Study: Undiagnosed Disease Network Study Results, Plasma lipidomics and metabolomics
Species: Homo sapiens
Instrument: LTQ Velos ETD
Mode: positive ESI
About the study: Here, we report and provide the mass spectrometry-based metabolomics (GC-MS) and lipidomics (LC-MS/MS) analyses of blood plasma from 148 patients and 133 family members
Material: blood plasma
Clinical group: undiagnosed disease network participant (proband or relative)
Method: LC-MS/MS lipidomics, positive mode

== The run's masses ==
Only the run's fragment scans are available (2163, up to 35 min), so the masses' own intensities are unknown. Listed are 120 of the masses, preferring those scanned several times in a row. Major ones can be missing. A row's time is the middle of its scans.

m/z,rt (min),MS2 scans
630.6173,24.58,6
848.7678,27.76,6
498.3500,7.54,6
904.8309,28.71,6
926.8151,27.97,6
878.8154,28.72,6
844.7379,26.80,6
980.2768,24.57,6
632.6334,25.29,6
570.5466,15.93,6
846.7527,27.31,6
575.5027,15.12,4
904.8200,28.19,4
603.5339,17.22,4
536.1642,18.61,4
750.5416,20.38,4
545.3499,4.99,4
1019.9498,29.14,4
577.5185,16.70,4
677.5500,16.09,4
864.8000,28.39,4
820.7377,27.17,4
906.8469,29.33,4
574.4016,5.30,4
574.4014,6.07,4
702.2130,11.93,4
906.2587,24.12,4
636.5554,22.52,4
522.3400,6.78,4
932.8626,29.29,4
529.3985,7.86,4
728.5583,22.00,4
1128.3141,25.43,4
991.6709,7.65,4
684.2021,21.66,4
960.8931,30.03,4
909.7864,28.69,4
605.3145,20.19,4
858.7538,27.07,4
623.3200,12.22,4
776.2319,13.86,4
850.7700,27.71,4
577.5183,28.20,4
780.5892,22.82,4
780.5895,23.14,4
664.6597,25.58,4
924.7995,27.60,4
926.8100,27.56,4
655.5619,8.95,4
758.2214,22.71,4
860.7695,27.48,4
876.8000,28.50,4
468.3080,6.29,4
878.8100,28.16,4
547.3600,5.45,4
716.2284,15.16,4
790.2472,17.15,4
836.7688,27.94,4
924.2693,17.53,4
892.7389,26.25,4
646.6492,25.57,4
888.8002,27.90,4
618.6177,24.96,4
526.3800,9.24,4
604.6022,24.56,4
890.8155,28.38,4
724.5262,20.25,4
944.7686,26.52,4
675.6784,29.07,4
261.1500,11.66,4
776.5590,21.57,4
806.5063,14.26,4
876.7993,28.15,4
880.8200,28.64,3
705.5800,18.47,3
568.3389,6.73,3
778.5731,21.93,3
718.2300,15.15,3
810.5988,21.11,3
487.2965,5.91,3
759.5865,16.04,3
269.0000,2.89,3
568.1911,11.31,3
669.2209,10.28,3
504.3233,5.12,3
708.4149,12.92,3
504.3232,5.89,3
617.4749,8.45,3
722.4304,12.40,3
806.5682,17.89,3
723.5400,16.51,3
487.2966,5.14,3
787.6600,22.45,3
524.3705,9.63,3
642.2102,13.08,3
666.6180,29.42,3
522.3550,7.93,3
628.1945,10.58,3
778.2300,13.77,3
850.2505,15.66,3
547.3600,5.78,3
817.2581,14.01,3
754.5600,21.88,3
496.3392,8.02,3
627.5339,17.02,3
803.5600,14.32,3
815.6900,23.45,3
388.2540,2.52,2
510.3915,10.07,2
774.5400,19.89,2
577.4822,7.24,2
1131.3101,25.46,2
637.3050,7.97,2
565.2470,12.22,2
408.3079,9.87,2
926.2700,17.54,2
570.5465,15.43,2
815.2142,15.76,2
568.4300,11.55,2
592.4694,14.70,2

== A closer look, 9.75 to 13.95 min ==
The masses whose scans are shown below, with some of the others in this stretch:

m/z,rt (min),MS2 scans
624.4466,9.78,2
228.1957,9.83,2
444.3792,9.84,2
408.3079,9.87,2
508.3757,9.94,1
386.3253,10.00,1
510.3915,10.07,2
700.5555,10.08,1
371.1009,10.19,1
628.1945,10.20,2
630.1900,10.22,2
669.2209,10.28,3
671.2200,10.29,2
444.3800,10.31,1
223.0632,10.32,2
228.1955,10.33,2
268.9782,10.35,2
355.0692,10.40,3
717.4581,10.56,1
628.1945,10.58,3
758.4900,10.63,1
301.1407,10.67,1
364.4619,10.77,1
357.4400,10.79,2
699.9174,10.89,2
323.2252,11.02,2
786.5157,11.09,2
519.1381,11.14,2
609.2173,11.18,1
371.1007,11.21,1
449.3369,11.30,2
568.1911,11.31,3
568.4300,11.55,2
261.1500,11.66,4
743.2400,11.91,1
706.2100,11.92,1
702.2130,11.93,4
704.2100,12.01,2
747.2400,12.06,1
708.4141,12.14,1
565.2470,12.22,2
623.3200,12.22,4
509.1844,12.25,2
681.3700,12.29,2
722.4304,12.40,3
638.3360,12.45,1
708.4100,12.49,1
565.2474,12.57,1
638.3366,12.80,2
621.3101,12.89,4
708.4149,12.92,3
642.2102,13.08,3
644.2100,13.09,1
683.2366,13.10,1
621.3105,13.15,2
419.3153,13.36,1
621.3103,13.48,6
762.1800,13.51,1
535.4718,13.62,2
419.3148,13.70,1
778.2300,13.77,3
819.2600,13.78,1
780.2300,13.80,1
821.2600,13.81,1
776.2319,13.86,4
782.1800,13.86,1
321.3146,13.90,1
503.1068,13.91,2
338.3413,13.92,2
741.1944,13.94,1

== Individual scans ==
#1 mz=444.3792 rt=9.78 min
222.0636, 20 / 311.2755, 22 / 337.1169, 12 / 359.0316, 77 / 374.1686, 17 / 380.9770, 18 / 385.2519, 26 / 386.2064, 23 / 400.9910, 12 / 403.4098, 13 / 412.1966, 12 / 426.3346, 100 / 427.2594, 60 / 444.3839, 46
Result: Best ion formula, uncertain: C24H50N3O4+. This scan alone may not settle the call. Some main peaks are unassigned, so the spectrum may be mixed.

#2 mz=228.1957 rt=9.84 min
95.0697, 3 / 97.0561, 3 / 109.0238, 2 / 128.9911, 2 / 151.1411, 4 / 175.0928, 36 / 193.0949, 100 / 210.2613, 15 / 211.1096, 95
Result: Best ion formula, uncertain: C13H26NO2+. This scan alone may not settle the call. Some main peaks are unassigned, so the spectrum may be mixed.

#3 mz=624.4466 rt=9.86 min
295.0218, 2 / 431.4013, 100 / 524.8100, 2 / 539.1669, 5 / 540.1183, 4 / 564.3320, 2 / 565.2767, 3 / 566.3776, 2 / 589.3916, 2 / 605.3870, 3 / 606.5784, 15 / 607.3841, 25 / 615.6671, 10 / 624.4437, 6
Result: Best ion formula, uncertain: C35H62NO8+. This scan alone may not settle the call. Some main peaks are unassigned, so the spectrum may be mixed.

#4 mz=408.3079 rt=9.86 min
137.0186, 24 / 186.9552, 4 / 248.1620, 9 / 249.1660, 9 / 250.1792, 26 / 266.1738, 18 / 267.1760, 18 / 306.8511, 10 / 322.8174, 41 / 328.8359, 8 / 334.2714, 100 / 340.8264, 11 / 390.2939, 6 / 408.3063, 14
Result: Best ion formula, uncertain: C22H43NNaO4+. Another ion of the same compound would help confirm this.

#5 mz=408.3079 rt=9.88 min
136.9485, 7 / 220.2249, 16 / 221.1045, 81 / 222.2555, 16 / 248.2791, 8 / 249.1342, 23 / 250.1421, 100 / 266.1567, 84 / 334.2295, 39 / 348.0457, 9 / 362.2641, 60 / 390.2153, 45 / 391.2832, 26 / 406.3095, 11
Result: The ion is C22H43NNaO4+. Another ion of the same compound would help confirm this.

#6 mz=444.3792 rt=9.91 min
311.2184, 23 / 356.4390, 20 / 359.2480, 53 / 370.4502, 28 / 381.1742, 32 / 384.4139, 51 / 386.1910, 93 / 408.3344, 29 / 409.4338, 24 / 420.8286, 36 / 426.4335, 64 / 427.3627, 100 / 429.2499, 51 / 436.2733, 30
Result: Likely siloxane background ion. This scan alone may not settle the call. Confidence 0.93.

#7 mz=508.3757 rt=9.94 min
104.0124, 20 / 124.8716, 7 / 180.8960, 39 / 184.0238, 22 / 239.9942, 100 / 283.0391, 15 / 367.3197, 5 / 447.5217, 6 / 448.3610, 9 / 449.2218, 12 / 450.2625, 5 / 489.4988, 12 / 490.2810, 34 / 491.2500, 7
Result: Best ion formula, uncertain: C26H55NO6P+.

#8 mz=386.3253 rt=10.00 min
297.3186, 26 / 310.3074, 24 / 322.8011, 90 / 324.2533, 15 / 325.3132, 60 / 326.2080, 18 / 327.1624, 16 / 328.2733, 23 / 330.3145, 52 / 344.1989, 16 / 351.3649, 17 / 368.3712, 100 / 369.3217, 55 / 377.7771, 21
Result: Best ion formula, uncertain: C22H44NO4+. Some main peaks are unassigned, so the spectrum may be mixed.

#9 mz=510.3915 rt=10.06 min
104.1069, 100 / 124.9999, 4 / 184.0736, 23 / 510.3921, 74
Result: Probably LPC O-18:0, C26H56NO6P, as [M+H]+. Confidence 0.76.
Annotated peaks: 510.3921: C26H57NO6P+ (precursor) | 184.0736: C5H15NO4P+ | 124.9999: C2H6O4P+ | 104.1069: C5H14NO+

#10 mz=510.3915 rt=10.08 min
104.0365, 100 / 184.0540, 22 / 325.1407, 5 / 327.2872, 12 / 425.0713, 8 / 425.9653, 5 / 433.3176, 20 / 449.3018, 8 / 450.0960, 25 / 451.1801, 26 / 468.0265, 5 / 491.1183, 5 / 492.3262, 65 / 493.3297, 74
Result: The ion is C26H57NO6P+. This scan alone may not settle the call. Some main peaks are unassigned, so the spectrum may be mixed.

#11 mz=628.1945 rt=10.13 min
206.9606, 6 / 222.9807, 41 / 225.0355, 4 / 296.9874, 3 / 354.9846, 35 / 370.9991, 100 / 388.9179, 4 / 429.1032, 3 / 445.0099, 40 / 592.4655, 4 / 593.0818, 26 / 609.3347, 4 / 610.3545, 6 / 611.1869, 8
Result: Likely siloxane background ion. This scan alone may not settle the call. Confidence 0.93.

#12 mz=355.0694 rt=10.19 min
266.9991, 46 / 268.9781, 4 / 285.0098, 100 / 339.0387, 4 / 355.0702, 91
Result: Likely siloxane background ion. Confidence 0.95.

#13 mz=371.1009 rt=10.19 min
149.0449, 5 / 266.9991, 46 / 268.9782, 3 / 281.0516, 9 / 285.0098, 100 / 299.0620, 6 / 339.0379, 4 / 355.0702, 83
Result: Likely siloxane background ion. This scan alone may not settle the call. Confidence 0.93.

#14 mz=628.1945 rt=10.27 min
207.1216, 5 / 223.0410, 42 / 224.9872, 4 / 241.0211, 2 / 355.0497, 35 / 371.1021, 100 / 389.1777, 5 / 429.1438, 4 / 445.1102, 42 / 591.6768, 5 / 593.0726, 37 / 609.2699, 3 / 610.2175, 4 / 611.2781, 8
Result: Formula candidates: C30H34N3O10S+, score 0.08.

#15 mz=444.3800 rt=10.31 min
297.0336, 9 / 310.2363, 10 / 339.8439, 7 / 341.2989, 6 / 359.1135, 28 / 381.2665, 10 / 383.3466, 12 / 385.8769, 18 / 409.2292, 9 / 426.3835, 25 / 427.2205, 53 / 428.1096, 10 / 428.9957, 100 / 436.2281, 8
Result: Likely siloxane background ion. This scan alone may not settle the call. Confidence 0.93.

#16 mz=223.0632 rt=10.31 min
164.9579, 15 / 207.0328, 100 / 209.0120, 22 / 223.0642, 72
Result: Likely siloxane background ion. Confidence 0.95.

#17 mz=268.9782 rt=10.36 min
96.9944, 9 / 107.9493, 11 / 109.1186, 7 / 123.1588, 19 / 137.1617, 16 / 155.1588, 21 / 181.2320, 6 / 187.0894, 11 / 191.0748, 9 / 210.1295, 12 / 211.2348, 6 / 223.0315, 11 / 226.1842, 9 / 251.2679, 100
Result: Likely inorganic or metal-containing ion. This scan alone may not settle the call. Confidence 0.78.

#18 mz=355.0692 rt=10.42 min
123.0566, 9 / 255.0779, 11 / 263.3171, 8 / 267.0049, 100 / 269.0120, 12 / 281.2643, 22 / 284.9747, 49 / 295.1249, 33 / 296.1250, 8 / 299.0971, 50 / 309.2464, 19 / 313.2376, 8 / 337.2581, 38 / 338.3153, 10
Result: Likely siloxane background ion. This scan alone may not settle the call. Confidence 0.93.

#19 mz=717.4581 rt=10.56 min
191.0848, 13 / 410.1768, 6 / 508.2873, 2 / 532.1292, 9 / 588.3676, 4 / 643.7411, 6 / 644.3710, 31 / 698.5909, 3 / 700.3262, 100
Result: Best ion formula, uncertain: C42H61N4O6+. This scan alone may not settle the call. Some main peaks are unassigned, so the spectrum may be mixed.

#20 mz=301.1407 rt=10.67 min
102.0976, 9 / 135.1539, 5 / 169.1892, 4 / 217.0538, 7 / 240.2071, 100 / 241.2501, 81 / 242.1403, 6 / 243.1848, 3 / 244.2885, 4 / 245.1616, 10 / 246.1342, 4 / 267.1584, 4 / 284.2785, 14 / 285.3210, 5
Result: Best ion formula, uncertain: C16H22NaO4+. This scan alone may not settle the call. Some main peaks are unassigned, so the spectrum may be mixed.

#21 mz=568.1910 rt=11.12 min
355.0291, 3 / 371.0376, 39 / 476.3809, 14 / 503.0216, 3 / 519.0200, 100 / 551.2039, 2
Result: Likely siloxane background ion. This scan alone may not settle the call. Confidence 0.93.

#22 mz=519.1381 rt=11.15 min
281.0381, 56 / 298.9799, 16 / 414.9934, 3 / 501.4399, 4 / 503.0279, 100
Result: Likely siloxane background ion. This scan alone may not settle the call. Confidence 0.93.

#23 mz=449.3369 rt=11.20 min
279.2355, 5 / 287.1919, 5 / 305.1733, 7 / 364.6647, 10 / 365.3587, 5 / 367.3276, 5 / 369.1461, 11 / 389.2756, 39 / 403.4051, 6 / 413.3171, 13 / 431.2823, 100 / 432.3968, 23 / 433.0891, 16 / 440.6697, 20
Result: Best ion formula, uncertain: C26H45N2O4+. This scan alone may not settle the call. Some main peaks are unassigned, so the spectrum may be mixed.

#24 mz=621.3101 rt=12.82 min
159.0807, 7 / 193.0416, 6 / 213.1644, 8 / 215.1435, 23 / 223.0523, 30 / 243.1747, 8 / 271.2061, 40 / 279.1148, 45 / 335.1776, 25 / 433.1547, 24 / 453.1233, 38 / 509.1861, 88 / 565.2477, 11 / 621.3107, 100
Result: C33H51O7P2+; most likely C33H50O7P2 as [M+H]+. No structure assigned. Confidence 0.96. Likely class: Benzene and substituted derivatives.
Annotated peaks: 621.3107: C33H51O7P2+ (precursor) | 565.2477: C29H43O7P2+ (loss of C4H8) | 509.1861: C25H35O7P2+ | 453.1233: C21H27O7P2+ | 433.1547: C19H31O7P2+ | 335.1776: C19H28O3P+ | 279.1148: C15H20O3P+ | 271.2061: C19H27O+ | 243.1747: C17H23O+ | 223.0523: C11H12O3P+ | 215.1435: C15H19O+ | 213.1644: C16H21+ | 159.0807: C11H11O+

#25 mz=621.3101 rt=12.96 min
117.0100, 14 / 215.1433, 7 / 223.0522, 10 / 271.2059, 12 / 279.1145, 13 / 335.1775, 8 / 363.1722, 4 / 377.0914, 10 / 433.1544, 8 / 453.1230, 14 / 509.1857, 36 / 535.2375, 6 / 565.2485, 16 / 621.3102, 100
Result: C33H51O7P2+; most likely C33H50O7P2 as [M+H]+. No structure assigned. Confidence 0.94.
Annotated peaks: 621.3102: C33H51O7P2+ (precursor) | 565.2485: C29H43O7P2+ (loss of C4H8) | 535.2375: C28H41O6P2+ (loss of C5H10O) | 509.1857: C25H35O7P2+ | 453.1230: C21H27O7P2+ | 433.1544: C19H31O7P2+ | 377.0914: C15H23O7P2+ | 363.1722: C20H28O4P+ | 335.1775: C19H28O3P+ | 279.1145: C15H20O3P+ | 271.2059: C19H27O+ | 223.0522: C11H12O3P+ | 215.1433: C15H19O+

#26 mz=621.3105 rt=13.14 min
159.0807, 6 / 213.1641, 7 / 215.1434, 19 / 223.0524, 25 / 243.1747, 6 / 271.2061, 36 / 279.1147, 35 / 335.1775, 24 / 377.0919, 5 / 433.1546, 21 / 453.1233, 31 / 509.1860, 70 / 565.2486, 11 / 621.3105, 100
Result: C33H51O7P2+; most likely C33H50O7P2 as [M+H]+. No structure assigned. Confidence 0.96. Likely class: Benzene and substituted derivatives.
Annotated peaks: 621.3105: C33H51O7P2+ (precursor) | 565.2486: C29H43O7P2+ (loss of C4H8) | 509.1860: C25H35O7P2+ | 453.1233: C21H27O7P2+ | 433.1546: C19H31O7P2+ | 377.0919: C15H23O7P2+ | 335.1775: C19H28O3P+ | 279.1147: C15H20O3P+ | 271.2061: C19H27O+ | 243.1747: C17H23O+ | 223.0524: C11H12O3P+ | 215.1434: C15H19O+ | 213.1641: C16H21+ | 159.0807: C11H11O+

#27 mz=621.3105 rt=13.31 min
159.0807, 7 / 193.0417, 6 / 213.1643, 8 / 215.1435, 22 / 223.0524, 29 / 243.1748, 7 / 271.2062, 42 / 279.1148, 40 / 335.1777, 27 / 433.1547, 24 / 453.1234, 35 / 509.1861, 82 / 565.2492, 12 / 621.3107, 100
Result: C33H51O7P2+; most likely C33H50O7P2 as [M+H]+. No structure assigned. Confidence 0.96.
Annotated peaks: 621.3107: C33H51O7P2+ (precursor) | 565.2492: C29H43O7P2+ (loss of C4H8) | 509.1861: C25H35O7P2+ | 453.1234: C21H27O7P2+ | 433.1547: C19H31O7P2+ | 335.1777: C19H28O3P+ | 279.1148: C15H20O3P+ | 271.2062: C19H27O+ | 243.1748: C17H23O+ | 223.0524: C11H12O3P+ | 215.1435: C15H19O+ | 213.1643: C16H21+ | 159.0807: C11H11O+

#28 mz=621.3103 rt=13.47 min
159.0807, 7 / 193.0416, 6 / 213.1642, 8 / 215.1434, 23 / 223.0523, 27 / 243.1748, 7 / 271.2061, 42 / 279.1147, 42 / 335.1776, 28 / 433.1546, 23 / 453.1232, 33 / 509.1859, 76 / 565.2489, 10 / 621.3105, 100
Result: C33H51O7P2+; most likely C33H50O7P2 as [M+H]+. No structure assigned. Confidence 0.96. Likely class: Benzene and substituted derivatives.
Annotated peaks: 621.3105: C33H51O7P2+ (precursor) | 565.2489: C29H43O7P2+ (loss of C4H8) | 509.1859: C25H35O7P2+ | 453.1232: C21H27O7P2+ | 433.1546: C19H31O7P2+ | 335.1776: C19H28O3P+ | 279.1147: C15H20O3P+ | 271.2061: C19H27O+ | 243.1748: C17H23O+ | 223.0523: C11H12O3P+ | 215.1434: C15H19O+ | 213.1642: C16H21+ | 159.0807: C11H11O+

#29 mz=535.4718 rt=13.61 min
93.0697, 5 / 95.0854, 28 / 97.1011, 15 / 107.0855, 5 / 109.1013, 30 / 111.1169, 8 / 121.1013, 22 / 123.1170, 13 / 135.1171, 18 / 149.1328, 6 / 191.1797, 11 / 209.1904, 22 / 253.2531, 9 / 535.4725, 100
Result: The ion is C34H63O4+. Confidence 0.95.
Annotated peaks: 535.4725: C34H63O4+ (precursor) | 253.2531: C17H33O+ | 209.1904: C14H25O+ | 191.1797: C14H23+ | 149.1328: C11H17+ | 135.1171: C10H15+ | 123.1170: C9H15+ | 121.1013: C9H13+ | 111.1169: C8H15+ | 109.1013: C8H13+ | 107.0855: C8H11+ | 97.1011: C7H13+ | 95.0854: C7H11+ | 93.0697: C7H9+

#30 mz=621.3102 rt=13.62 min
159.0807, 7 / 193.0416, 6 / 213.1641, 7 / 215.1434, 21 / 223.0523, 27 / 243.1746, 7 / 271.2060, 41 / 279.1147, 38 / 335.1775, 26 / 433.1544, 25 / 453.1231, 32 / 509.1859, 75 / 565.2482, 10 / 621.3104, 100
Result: C33H51O7P2+; most likely C33H50O7P2 as [M+H]+. No structure assigned. Confidence 0.96. Likely class: Benzene and substituted derivatives.
Annotated peaks: 621.3104: C33H51O7P2+ (precursor) | 565.2482: C29H43O7P2+ (loss of C4H8) | 509.1859: C25H35O7P2+ | 453.1231: C21H27O7P2+ | 433.1544: C19H31O7P2+ | 335.1775: C19H28O3P+ | 279.1147: C15H20O3P+ | 271.2060: C19H27O+ | 243.1746: C17H23O+ | 223.0523: C11H12O3P+ | 215.1434: C15H19O+ | 213.1641: C16H21+ | 159.0807: C11H11O+

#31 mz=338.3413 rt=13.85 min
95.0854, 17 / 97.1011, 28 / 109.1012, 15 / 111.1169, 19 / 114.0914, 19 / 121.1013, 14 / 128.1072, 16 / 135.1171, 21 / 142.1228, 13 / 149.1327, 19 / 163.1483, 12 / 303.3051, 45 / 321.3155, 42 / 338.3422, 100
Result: C22H44NO+; most likely C22H43NO as [M+H]+. No structure assigned. Confidence 0.97.
Annotated peaks: 338.3422: C22H44NO+ (precursor) | 321.3155: C22H41O+ (loss of NH3) | 303.3051: C22H39+ (loss of H2O + NH3) | 163.1483: C12H19+ | 149.1327: C11H17+ | 142.1228: C8H16NO+ | 135.1171: C10H15+ | 128.1072: C7H14NO+ | 121.1013: C9H13+ | 114.0914: C6H12NO+ | 111.1169: C8H15+ | 109.1012: C8H13+ | 97.1011: C7H13+ | 95.0854: C7H11+

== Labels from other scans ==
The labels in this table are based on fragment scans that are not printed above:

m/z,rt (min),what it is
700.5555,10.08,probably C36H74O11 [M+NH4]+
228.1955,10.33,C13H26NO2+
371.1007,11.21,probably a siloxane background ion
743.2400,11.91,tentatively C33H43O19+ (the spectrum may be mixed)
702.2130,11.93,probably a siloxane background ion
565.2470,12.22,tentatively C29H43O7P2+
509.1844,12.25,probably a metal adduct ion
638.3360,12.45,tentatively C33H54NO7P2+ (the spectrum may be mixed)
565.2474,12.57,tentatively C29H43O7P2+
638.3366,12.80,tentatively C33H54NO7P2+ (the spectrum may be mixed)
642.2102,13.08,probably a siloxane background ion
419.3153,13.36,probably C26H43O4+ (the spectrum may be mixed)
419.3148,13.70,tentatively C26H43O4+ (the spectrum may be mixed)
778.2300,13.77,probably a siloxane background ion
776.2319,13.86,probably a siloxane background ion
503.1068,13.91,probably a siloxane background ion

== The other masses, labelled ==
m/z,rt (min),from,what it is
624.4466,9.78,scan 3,tentatively C35H62NO8+ (the spectrum may be mixed)
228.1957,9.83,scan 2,tentatively C13H26NO2+ (the spectrum may be mixed)
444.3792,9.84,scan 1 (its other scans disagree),tentatively C24H50N3O4+ (the spectrum may be mixed)
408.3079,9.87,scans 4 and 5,tentatively C22H43NNaO4+
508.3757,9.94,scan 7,tentatively C26H55NO6P+
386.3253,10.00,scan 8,tentatively C22H44NO4+ (the spectrum may be mixed)
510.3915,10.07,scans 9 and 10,"likely LPC O-18:0, C26H56NO6P [M+H]+"
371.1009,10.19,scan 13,probably a siloxane background ion
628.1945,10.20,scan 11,probably a siloxane background ion
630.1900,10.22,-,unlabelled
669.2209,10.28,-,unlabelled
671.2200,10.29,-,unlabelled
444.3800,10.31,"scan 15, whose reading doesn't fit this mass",unlabelled
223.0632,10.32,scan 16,probably a siloxane background ion
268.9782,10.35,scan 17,probably an inorganic or metal-containing ion
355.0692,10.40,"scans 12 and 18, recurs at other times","probably a siloxane background ion (perhaps background, or a peak's tail)"
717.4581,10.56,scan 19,tentatively C42H61N4O6+ (the spectrum may be mixed)
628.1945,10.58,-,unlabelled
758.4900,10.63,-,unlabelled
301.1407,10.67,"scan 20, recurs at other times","tentatively C16H22NaO4+ (the spectrum may be mixed) (perhaps background, or a peak's tail)"
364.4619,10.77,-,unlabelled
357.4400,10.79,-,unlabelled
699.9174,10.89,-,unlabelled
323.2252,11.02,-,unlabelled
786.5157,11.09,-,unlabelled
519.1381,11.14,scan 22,probably a siloxane background ion
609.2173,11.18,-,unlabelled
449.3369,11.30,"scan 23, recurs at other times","tentatively C26H45N2O4+ (the spectrum may be mixed) (perhaps background, or a peak's tail)"
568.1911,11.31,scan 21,probably a siloxane background ion
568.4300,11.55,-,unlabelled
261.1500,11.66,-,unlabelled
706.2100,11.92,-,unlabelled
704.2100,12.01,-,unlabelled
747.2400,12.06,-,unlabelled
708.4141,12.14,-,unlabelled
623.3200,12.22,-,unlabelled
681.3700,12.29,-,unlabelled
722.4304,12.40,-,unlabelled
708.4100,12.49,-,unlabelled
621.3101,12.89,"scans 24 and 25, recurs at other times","probably C33H50O7P2 [M+H]+ (perhaps background, or a peak's tail)"
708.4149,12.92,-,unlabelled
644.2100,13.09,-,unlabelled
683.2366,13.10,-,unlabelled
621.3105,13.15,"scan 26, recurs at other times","probably C33H50O7P2 [M+H]+ (perhaps background, or a peak's tail)"
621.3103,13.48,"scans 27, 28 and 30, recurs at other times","probably C33H50O7P2 [M+H]+ (perhaps background, or a peak's tail)"
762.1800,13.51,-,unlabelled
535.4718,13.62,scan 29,C34H63O4+
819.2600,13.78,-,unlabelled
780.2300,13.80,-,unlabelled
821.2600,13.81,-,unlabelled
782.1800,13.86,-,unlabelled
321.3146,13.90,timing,probably [M+H-NH3]+ of the molecule that gives 338.3413 (C22H43NO)
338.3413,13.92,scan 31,probably C22H43NO [M+H]+
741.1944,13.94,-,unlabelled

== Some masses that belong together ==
- At 13.92 min, 2 masses probably come from one molecule, C22H43NO: 338.3413 [M+H]+ and 321.3146 [M+H-NH3]+.